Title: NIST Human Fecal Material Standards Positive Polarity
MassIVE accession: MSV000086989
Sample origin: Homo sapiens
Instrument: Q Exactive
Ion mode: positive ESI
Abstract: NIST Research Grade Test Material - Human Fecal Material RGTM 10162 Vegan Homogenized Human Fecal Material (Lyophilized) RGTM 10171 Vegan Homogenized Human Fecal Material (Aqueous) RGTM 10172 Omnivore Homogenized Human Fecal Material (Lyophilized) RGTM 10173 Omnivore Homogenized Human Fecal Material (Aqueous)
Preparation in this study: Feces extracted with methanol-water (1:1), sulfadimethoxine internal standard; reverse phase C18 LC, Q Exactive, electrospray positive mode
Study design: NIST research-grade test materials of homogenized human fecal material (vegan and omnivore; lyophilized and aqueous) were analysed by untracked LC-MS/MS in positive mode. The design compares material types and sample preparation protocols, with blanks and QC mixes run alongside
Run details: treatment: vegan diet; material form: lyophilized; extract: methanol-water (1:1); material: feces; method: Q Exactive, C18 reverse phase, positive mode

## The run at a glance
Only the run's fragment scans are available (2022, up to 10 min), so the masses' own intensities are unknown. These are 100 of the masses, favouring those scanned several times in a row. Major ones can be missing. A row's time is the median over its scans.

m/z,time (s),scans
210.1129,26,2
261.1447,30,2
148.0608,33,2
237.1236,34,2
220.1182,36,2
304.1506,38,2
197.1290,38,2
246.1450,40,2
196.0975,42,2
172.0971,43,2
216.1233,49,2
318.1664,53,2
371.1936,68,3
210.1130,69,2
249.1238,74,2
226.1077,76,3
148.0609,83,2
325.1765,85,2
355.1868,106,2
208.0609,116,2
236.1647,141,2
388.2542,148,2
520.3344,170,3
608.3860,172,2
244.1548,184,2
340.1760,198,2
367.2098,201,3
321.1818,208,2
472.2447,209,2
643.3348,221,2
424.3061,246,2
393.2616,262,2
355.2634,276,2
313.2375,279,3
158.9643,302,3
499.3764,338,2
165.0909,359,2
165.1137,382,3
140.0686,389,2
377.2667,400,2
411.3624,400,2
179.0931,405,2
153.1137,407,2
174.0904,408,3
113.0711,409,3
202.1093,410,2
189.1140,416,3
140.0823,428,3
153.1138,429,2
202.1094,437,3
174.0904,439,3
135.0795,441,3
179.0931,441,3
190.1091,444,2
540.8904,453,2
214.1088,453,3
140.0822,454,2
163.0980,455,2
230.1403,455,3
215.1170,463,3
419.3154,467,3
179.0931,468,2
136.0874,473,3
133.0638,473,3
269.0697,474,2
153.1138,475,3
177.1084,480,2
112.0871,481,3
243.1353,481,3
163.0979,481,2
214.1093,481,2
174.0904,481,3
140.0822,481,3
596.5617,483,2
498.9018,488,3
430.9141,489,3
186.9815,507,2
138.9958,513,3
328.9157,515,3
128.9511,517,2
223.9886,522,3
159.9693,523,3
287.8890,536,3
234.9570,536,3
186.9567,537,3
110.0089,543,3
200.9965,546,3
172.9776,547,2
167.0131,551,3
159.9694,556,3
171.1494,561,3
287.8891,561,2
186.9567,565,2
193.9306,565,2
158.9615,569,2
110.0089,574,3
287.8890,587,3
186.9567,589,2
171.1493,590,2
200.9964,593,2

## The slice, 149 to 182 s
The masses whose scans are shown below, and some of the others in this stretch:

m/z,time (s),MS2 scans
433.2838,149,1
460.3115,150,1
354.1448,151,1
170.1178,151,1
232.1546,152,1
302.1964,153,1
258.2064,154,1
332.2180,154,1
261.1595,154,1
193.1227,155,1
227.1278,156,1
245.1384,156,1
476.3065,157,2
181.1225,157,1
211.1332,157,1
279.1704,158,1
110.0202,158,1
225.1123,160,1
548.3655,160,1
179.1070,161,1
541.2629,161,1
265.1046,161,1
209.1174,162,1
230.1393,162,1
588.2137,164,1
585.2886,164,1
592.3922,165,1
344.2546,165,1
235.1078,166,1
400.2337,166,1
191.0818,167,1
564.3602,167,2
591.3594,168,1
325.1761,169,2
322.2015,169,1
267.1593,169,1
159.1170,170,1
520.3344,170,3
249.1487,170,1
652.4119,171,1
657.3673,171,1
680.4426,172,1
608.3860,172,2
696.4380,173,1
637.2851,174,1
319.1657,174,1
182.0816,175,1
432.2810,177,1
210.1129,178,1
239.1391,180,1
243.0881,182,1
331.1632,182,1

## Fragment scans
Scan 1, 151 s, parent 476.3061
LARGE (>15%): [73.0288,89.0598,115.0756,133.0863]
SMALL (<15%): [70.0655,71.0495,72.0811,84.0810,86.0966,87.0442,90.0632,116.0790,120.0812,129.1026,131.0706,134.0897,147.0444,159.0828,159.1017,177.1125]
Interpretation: [M+NH4]+ of C20H42O11, probably decaethylene glycol, OCCOCCOCCOCCOCCOCCOCCOCCOCCOCCO.
Annotated peaks:
177.1125: C8H17O4+ from *CCOCCOCCOCCO
159.1017: C8H15O3+
133.0863: C6H13O3+ from *CCOCCOCCO
115.0756: C6H11O2+
89.0598: C4H9O2+ from *CCOCCO
87.0442: C4H7O2+
73.0288: C3H5O2+
71.0495: C4H7O+
Possible structures for C20H42O11 [M+NH4]+ (probability):
decaethylene glycol, OCCOCCOCCOCCOCCOCCOCCOCCOCCOCCO, p=0.82
something else, p=0.18

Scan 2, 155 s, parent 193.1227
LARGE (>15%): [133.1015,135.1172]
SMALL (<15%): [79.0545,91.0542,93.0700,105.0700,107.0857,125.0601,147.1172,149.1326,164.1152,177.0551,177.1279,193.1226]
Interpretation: Ion formula C12H17O2+; adduct and structure open.
Annotated peaks:
193.1226: precursor
149.1326: C11H17+ (loss of CO2)
147.1172: C11H15+ (loss of CH2O2)
135.1172: C10H15+ (loss of C2H2O2)
133.1015: C10H13+ (loss of C2H4O2)
107.0857: C8H11+ (loss of C4H6O2)
93.0700: C7H9+ (loss of C5H8O2)
79.0545: C6H7+ (loss of C6H10O2)

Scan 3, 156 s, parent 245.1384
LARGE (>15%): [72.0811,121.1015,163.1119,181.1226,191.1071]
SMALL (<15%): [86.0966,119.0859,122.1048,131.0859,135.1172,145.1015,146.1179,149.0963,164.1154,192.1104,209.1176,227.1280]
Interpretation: Likely formula C12H20O5 ([M+H]+, ion C12H21O5+).
Annotated peaks:
227.1280: C12H19O4+ (loss of H2O)
209.1176: C12H17O3+ (loss of 2 H2O)
191.1071: C12H15O2+ (loss of 3 H2O)
181.1226: C11H17O2+ (loss of CH2O2 + H2O)
163.1119: C11H15O+
149.0963: C10H13O+
145.1015: C11H13+
121.1015: C9H13+ (loss of C3H8O5)
119.0859: C9H11+

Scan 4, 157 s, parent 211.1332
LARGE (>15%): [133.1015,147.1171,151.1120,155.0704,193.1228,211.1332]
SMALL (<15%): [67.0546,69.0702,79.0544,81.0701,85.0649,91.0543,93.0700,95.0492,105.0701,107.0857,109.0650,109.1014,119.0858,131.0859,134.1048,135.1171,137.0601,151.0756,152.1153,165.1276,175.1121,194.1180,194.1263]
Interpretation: Level 2: Jasmonic acid | C12H18O3 | [M+H]+ | CCC=CCC1C(=O)CCC1CC(=O)O.
Annotated peaks:
211.1332: precursor
193.1228: C12H17O2+ (loss of H2O)
175.1121: C12H15O+ (loss of 2 H2O)
165.1276: C11H17O+ (loss of CH2O2)
155.0704: C8H11O3+ from *CC1C(=O)CCC1CC(=O)O
151.1120: C10H15O+ from *C1CCC(=O)C1CC=CCC
151.0756: C9H11O2+ (loss of C3H8O)
147.1171: C11H15+ (loss of CH2O2 + H2O)
137.0601: C8H9O2+ (loss of C4H10O)
133.1015: C10H13+ (loss of C2H6O3)
131.0859: C10H11+
119.0858: C9H11+ (loss of C3H8O3)
109.1014: C8H13+ (loss of C4H6O3)
109.0650: C7H9O+ (loss of C5H10O2)
107.0857: C8H11+ (loss of C4H8O3)
105.0701: C8H9+ (loss of C4H10O3)
95.0492: C6H7O+ (loss of C6H12O2)
93.0700: C7H9+ (loss of C5H10O3)
91.0543: C7H7+ (loss of C5H12O3)
85.0649: C5H9O+ (loss of C7H10O2)
81.0701: C6H9+ (loss of C6H10O3)
79.0544: C6H7+ (loss of C6H12O3)
69.0702: C5H9+ from *CC=CCC
67.0546: C5H7+ (loss of C7H12O3)

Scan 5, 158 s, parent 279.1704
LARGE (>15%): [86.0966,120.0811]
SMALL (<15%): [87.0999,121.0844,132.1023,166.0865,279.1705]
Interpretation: C15H22N2O3, seen as [M+H]+. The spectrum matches H-Phe-Leu-OH, CC(C)CC(NC(=O)C(N)Cc1ccccc1)C(=O)O (MSI level 2). Alternative with the same formula: Phenylalanylisoleucine (CCC(C)C(NC(=O)C(N)Cc1ccccc1)C(=O)O).
Annotated peaks:
279.1705: precursor
132.1023: C6H14NO2+ (loss of C9H9NO)
120.0811: C8H10N+ (loss of C7H13NO3)
86.0966: C5H12N+ (loss of C10H11NO3)

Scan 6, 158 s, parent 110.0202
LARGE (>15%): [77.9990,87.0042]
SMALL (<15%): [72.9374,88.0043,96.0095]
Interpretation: Reads as inorganic or metal-containing ion. This scan alone may not settle the call.

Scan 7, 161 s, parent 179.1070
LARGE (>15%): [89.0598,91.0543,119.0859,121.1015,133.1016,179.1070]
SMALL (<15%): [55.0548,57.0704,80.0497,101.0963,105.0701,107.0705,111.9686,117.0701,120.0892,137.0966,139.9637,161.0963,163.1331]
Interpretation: Ion formula C11H15O2+; adduct and structure open.
Annotated peaks:
179.1070: precursor
161.0963: C11H13O+ (loss of H2O)
137.0966: C9H13O+ (loss of C2H2O)
133.1016: C10H13+ (loss of CH2O2)
121.1015: C9H13+ (loss of C2H2O2)
119.0859: C9H11+ (loss of C2H4O2)
117.0701: C9H9+ (loss of C2H6O2)
105.0701: C8H9+ (loss of C3H6O2)
91.0543: C7H7+ (loss of C4H8O2)
57.0704: C4H9+ (loss of C7H6O2)
55.0548: C4H7+ (loss of C7H8O2)

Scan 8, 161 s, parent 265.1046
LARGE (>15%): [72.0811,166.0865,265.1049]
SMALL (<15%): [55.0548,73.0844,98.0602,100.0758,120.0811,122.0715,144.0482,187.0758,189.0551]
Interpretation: Level 4: C10H12N6O3 | [M+H]+.
Annotated peaks:
265.1049: precursor
122.0715: C6H8N3+ (loss of C4H5N3O3)
100.0758: C5H10NO+ (loss of C5H3N5O2)
98.0602: C5H8NO+ (loss of C5H5N5O2)
72.0811: C4H10N+ (loss of C6H3N5O3)
55.0548: C4H7+

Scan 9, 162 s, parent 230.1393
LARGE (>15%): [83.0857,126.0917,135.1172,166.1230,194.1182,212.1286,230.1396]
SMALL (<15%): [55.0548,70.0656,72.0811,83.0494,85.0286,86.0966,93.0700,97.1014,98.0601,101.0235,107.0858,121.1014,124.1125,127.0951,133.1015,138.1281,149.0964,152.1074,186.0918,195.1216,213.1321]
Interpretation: Likely formula C11H19NO4 ([M+H]+, ion C11H20NO4+).
Annotated peaks:
230.1396: precursor
212.1286: C11H18NO3+ (loss of H2O)
194.1182: C11H16NO2+ (loss of 2 H2O)
166.1230: C10H16NO+ (loss of CH2O2 + H2O)
152.1074: C9H14NO+ (loss of C2H6O3)
149.0964: C10H13O+
138.1281: C9H16N+ (loss of C2H4O4)
135.1172: C10H15+ (loss of CH5NO4)
133.1015: C10H13+
126.0917: C7H12NO+ (loss of C4H8O3)
124.1125: C8H14N+ (loss of C3H6O4)
121.1014: C9H13+ (loss of C2H7NO4)
107.0858: C8H11+ (loss of C3H9NO4)
101.0235: C4H5O3+ (loss of C7H15NO)
98.0601: C5H8NO+ (loss of C6H12O3)
97.1014: C7H13+ (loss of C4H7NO4)
86.0966: C5H12N+ (loss of C6H8O4)
85.0286: C4H5O2+ (loss of C7H15NO2)
83.0857: C6H11+ (loss of C5H9NO4)
83.0494: C5H7O+ (loss of C6H13NO3)
70.0656: C4H8N+ (loss of C7H12O4)
55.0548: C4H7+ (loss of C7H13NO4)

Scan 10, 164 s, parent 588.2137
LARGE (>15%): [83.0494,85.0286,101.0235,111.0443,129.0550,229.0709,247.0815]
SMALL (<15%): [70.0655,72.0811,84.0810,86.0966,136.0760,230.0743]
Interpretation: Best ion formula, uncertain: C22H38NO17+.
Annotated peaks:
247.0815: C10H15O7+
229.0709: C10H13O6+
129.0550: C6H9O3+
111.0443: C6H7O2+
101.0235: C4H5O3+
85.0286: C4H5O2+
83.0494: C5H7O+

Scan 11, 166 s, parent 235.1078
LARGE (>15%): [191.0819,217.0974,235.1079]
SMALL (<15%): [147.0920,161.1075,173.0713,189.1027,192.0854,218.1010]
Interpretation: Ion formula C12H15N2O3+; adduct and structure open.
Annotated peaks:
235.1079: precursor
217.0974: C12H13N2O2+ (loss of H2O)
191.0819: C10H11N2O2+ (loss of C2H4O)
189.1027: C11H13N2O+ (loss of CH2O2)
173.0713: C10H9N2O+ (loss of C2H6O2)
161.1075: C10H13N2+ (loss of C2H2O3)
147.0920: C9H11N2+ (loss of C3H4O3)

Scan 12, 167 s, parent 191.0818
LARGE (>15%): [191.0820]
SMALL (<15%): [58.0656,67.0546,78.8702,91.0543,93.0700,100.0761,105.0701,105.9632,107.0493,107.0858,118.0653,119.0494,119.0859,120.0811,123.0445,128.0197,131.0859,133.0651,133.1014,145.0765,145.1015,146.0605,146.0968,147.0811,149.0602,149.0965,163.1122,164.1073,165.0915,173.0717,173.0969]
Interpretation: Ion formula C10H11N2O2+; adduct and structure open. May be an in-source fragment.
Annotated peaks:
191.0820: precursor
173.0717: C10H9N2O+ (loss of H2O)
149.0602: C9H9O2+ (loss of CH2N2)
146.0605: C9H8NO+ (loss of CH3NO)
145.0765: C9H9N2+ (loss of CH2O2)
133.0651: C9H9O+ (loss of CH2N2O)
123.0445: C7H7O2+ (loss of C3H4N2)
120.0811: C8H10N+ (loss of C2HNO2)
119.0859: C9H11+ (loss of CN2O2)
119.0494: C8H7O+ (loss of C2H4N2O)
118.0653: C8H8N+ (loss of C2H3NO2)
107.0858: C8H11+ (loss of C2N2O2)
107.0493: C7H7O+ (loss of C3H4N2O)
105.0701: C8H9+ (loss of C2H2N2O2)
93.0700: C7H9+ (loss of C3H2N2O2)
91.0543: C7H7+ (loss of C3H4N2O2)
67.0546: C5H7+ (loss of C5H4N2O2)

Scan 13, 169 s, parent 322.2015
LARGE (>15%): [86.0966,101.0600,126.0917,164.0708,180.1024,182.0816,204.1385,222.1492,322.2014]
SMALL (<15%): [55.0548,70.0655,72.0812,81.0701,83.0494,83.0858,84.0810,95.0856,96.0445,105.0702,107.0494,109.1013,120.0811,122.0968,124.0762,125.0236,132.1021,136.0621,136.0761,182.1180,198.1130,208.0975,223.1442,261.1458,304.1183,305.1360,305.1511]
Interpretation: Best ion formula, uncertain: C18H28NO4+.
Annotated peaks:
322.2014: precursor
222.1492: C13H20NO2+ (loss of C5H8O2)
208.0975: C11H14NO3+ (loss of C7H14O)
204.1385: C13H18NO+ (loss of C5H10O3)
198.1130: C10H16NO3+ (loss of C8H12O)
182.1180: C10H16NO2+ (loss of C8H12O2)
182.0816: C9H12NO3+ (loss of C9H16O)
180.1024: C10H14NO2+ (loss of C8H14O2)
164.0708: C9H10NO2+ (loss of C9H18O2)
136.0761: C8H10NO+ (loss of C10H18O3)
132.1021: C6H14NO2+ (loss of C12H14O2)
126.0917: C7H12NO+ (loss of C11H16O3)
125.0236: C6H5O3+ (loss of C12H23NO)
124.0762: C7H10NO+ (loss of C11H18O3)
122.0968: C8H12N+
120.0811: C8H10N+
109.1013: C8H13+
107.0494: C7H7O+
105.0702: C8H9+
101.0600: C5H9O2+
96.0445: C5H6NO+
95.0856: C7H11+
86.0966: C5H12N+
84.0810: C5H10N+
83.0858: C6H11+
83.0494: C5H7O+
81.0701: C6H9+
72.0812: C4H10N+
70.0655: C4H8N+
55.0548: C4H7+

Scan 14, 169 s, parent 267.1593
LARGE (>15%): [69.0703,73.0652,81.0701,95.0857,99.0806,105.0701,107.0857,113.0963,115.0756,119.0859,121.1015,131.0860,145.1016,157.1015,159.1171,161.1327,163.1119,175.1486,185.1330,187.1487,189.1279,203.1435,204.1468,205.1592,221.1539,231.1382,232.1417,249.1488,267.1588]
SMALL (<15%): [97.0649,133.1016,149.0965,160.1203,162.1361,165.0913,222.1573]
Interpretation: Ion formula C15H23O4+; adduct and structure open.
Annotated peaks:
267.1588: precursor
249.1488: C15H21O3+ (loss of H2O)
231.1382: C15H19O2+ (loss of 2 H2O)
221.1539: C14H21O2+ (loss of CH2O2)
205.1592: C14H21O+ (loss of CH2O3)
203.1435: C14H19O+ (loss of CH2O2 + H2O)
189.1279: C13H17O+ (loss of C2H6O3)
187.1487: C14H19+ (loss of CH4O4)
185.1330: C14H17+
175.1486: C13H19+ (loss of C2H4O4)
165.0913: C10H13O2+ (loss of C5H10O2)
163.1119: C11H15O+ (loss of C4H8O3)
161.1327: C12H17+ (loss of C3H6O4)
159.1171: C12H15+ (loss of C3H8O4)
157.1015: C12H13+
149.0965: C10H13O+ (loss of C5H10O3)
145.1016: C11H13+ (loss of C4H10O4)
133.1016: C10H13+ (loss of C5H10O4)
131.0860: C10H11+ (loss of C5H12O4)
121.1015: C9H13+ (loss of C6H10O4)
119.0859: C9H11+ (loss of C6H12O4)
115.0756: C6H11O2+ (loss of C9H12O2)
113.0963: C7H13O+ (loss of C8H10O3)
107.0857: C8H11+ (loss of C7H12O4)
105.0701: C8H9+ (loss of C7H14O4)
99.0806: C6H11O+ (loss of C9H12O3)
97.0649: C6H9O+ (loss of C9H14O3)
95.0857: C7H11+ (loss of C8H12O4)
81.0701: C6H9+ (loss of C9H14O4)
73.0652: C4H9O+ (loss of C11H14O3)
69.0703: C5H9+ (loss of C10H14O4)

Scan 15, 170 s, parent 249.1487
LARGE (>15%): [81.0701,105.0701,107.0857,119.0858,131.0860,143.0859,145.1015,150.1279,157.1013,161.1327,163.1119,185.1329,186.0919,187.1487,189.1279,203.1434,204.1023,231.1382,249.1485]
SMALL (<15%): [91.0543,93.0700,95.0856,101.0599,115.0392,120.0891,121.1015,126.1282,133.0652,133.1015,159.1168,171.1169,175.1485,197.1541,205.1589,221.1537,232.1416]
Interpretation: Ion formula C15H21O3+; adduct and structure open.
Annotated peaks:
249.1485: precursor
231.1382: C15H19O2+ (loss of H2O)
221.1537: C14H21O2+ (loss of CO)
205.1589: C14H21O+ (loss of CO2)
203.1434: C14H19O+ (loss of CH2O2)
189.1279: C13H17O+ (loss of C2H4O2)
187.1487: C14H19+ (loss of CH2O3)
185.1329: C14H17+ (loss of CH2O2 + H2O)
175.1485: C13H19+ (loss of C2H2O3)
171.1169: C13H15+ (loss of C2H6O3)
163.1119: C11H15O+ (loss of C4H6O2)
161.1327: C12H17+ (loss of C3H4O3)
159.1168: C12H15+ (loss of C3H6O3)
157.1013: C12H13+ (loss of C3H8O3)
145.1015: C11H13+ (loss of C4H8O3)
143.0859: C11H11+ (loss of C4H10O3)
133.1015: C10H13+ (loss of C5H8O3)
133.0652: C9H9O+ (loss of C6H12O2)
131.0860: C10H11+ (loss of C5H10O3)
121.1015: C9H13+ (loss of C6H8O3)
119.0858: C9H11+ (loss of C6H10O3)
115.0392: C5H7O3+ (loss of C10H14)
107.0857: C8H11+ (loss of C7H10O3)
105.0701: C8H9+ (loss of C7H12O3)
101.0599: C5H9O2+ (loss of C10H12O)
95.0856: C7H11+ (loss of C8H10O3)
93.0700: C7H9+ (loss of C8H12O3)
91.0543: C7H7+ (loss of C8H14O3)
81.0701: C6H9+ (loss of C9H12O3)

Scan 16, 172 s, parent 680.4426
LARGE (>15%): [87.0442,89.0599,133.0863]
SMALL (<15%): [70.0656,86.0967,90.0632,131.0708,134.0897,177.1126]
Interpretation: Likely formula C30H62O15 ([M+NH4]+, ion C30H66NO15+).
Annotated peaks:
177.1126: C8H17O4+
133.0863: C6H13O3+
89.0599: C4H9O2+
87.0442: C4H7O2+
Possible structures for C30H62O15 [M+NH4]+ (probability):
CCOCCOCCOCCOCCOCCOCCOCCOCCOCCOCCOCCOCCOCCOCCO, p=0.43
OCCOCCOCCOCCOCCOCCOCCCCOCCOCCOCCOCCOCCOCCOCCO, p=0.17
something else, p=0.40

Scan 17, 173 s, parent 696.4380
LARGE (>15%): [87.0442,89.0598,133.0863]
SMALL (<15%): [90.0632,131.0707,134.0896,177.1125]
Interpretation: [M+NH4]+ of C30H62O16, probably HO-PEG15-OH, OCCOCCOCCOCCOCCOCCOCCOCCOCCOCCOCCOCCOCCOCCOCCO. Likely class: Organooxygen compounds.
Annotated peaks:
177.1125: C8H17O4+ from *CCOCCOCCOCCO
133.0863: C6H13O3+ from *CCOCCOCCO
131.0707: C6H11O3+
89.0598: C4H9O2+ from *CCOCCO
87.0442: C4H7O2+
Possible structures for C30H62O16 [M+NH4]+ (probability):
HO-PEG15-OH, OCCOCCOCCOCCOCCOCCOCCOCCOCCOCCOCCOCCOCCOCCOCCO, p=0.89
something else, p=0.11

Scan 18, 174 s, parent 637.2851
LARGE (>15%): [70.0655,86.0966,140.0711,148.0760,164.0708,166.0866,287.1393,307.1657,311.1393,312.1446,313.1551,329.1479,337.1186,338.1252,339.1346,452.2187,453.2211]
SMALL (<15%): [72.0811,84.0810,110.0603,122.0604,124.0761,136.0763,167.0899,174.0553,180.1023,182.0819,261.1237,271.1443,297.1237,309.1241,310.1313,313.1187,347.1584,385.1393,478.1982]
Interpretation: Best ion formula, uncertain: C33H41N4O9+.
Annotated peaks:
478.1982: C26H28N3O6+ (loss of C7H13NO3)
452.2187: C25H30N3O5+ (loss of C8H11NO4)
385.1393: C20H21N2O6+
347.1584: C15H25NO8+•
339.1346: C19H19N2O4+
338.1252: C16H20NO7+
337.1186: C19H17N2O4+
329.1479: C15H23NO7+•
313.1551: C18H21N2O3+
313.1187: C17H17N2O4+
311.1393: C18H19N2O3+
309.1241: C18H17N2O3+
307.1657: C16H23N2O4+
297.1237: C17H17N2O3+
287.1393: C16H19N2O3+
271.1443: C16H19N2O2+
261.1237: C14H17N2O3+
182.0819: C9H12NO3+
180.1023: C10H14NO2+
174.0553: C10H8NO2+
166.0866: C9H12NO2+
164.0708: C9H10NO2+
148.0760: C9H10NO+
140.0711: C7H10NO2+
136.0763: C8H10NO+
124.0761: C7H10NO+
122.0604: C7H8NO+
110.0603: C6H8NO+
86.0966: C5H12N+
84.0810: C5H10N+
72.0811: C4H10N+
70.0655: C4H8N+

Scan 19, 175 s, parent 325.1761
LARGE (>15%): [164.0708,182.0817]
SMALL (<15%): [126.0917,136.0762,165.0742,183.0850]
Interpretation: Best ion formula, uncertain: C16H25N2O5+. Another ion of the same compound would help confirm this.
Annotated peaks:
182.0817: C9H12NO3+ (loss of C7H13NO2)
164.0708: C9H10NO2+ (loss of C7H15NO3)
136.0762: C8H10NO+ (loss of C8H15NO4)
126.0917: C7H12NO+ (loss of C9H13NO4)

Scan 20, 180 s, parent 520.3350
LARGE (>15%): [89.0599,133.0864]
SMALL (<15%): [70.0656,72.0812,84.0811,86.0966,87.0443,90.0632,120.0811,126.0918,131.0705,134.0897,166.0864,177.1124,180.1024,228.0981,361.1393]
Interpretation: Ion formula C22H50NO12+; adduct and structure open.
Annotated peaks:
180.1024: C10H14NO2+
177.1124: C8H17O4+
133.0864: C6H13O3+
89.0599: C4H9O2+
87.0443: C4H7O2+

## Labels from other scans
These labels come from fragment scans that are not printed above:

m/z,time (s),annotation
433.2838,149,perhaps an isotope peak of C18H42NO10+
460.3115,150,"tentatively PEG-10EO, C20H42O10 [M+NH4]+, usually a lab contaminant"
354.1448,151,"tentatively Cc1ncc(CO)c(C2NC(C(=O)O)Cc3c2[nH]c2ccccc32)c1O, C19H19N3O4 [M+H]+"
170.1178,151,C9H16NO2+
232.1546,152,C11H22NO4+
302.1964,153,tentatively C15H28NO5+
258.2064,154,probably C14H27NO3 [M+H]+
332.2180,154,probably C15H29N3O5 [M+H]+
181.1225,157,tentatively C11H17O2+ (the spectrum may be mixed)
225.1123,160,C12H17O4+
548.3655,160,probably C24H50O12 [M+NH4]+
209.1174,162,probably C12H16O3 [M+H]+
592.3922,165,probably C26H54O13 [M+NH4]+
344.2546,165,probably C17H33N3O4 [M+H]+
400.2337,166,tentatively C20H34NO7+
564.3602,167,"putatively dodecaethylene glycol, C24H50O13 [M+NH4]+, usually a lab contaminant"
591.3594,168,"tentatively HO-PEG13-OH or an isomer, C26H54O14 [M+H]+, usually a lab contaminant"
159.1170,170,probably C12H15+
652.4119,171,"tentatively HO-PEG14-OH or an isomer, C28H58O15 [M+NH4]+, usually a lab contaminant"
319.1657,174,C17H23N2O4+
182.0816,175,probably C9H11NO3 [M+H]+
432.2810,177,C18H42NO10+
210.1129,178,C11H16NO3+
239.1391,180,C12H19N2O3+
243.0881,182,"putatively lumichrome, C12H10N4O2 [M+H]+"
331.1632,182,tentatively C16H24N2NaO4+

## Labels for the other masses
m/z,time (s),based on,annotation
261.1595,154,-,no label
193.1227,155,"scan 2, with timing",probably [M+H-H2O]+ of the molecule that gives 211.1332 (putatively Jasmonic acid)
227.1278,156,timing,probably [M+H-H2O]+ of the molecule that gives 245.1384 (C12H20O5)
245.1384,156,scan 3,probably C12H20O5 [M+H]+
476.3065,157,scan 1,"likely decaethylene glycol, C20H42O11 [M+NH4]+, usually a lab contaminant"
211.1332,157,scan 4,"putatively Jasmonic acid, C12H18O3 [M+H]+"
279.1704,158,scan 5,"putatively H-Phe-Leu-OH or an isomer, C15H22N2O3 [M+H]+"
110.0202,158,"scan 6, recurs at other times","probably an inorganic or metal-containing ion (perhaps background, or a peak's tail)"
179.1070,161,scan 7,C11H15O2+
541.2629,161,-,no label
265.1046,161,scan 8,probably C10H12N6O3 [M+H]+
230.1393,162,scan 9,probably C11H19NO4 [M+H]+
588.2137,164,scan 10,tentatively C22H38NO17+
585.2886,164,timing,"probably [M+K]+ of the molecule that gives 564.3602 (putatively dodecaethylene glycol), usually a lab contaminant"
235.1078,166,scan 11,C12H15N2O3+
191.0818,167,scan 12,C10H11N2O2+
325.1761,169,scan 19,tentatively C16H25N2O5+
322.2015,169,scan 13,tentatively C18H28NO4+
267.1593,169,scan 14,C15H23O4+
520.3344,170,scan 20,"C22H50NO12+, in a PEG-type series, so probably a contaminant"
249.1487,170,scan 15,C15H21O3+
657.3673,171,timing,"probably [M+Na]+ of the molecule that gives 652.4119 (tentatively HO-PEG14-OH or an isomer), usually a lab contaminant"
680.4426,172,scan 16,probably C30H62O15 [M+NH4]+
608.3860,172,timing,"probably [M+NH4]+ of the molecule that gives 591.3594 (tentatively HO-PEG13-OH or an isomer), usually a lab contaminant"
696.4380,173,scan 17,"likely HO-PEG15-OH, C30H62O16 [M+NH4]+, usually a lab contaminant"
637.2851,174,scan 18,tentatively C33H41N4O9+

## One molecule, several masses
- At 156 s, 2 masses probably come from one molecule, C12H20O5: 245.1384 [M+H]+ and 227.1278 [M+H-H2O]+.
- At 157 s, 2 masses probably come from one molecule, putatively Jasmonic acid (C12H18O3): 211.1332 [M+H]+ and 193.1227 [M+H-H2O]+.
- At 167 s, 2 masses probably come from one molecule, putatively dodecaethylene glycol (C24H50O13), usually a lab contaminant: 564.3602 [M+NH4]+ and 585.2886 [M+K]+.
- At 168 s, 2 masses probably come from one molecule, tentatively HO-PEG13-OH or an isomer (C26H54O14), usually a lab contaminant: 591.3594 [M+H]+ and 608.3860 [M+NH4]+.
- At 171 s, 2 masses probably come from one molecule, tentatively HO-PEG14-OH or an isomer (C28H58O15), usually a lab contaminant: 652.4119 [M+NH4]+ and 657.3673 [M+Na]+.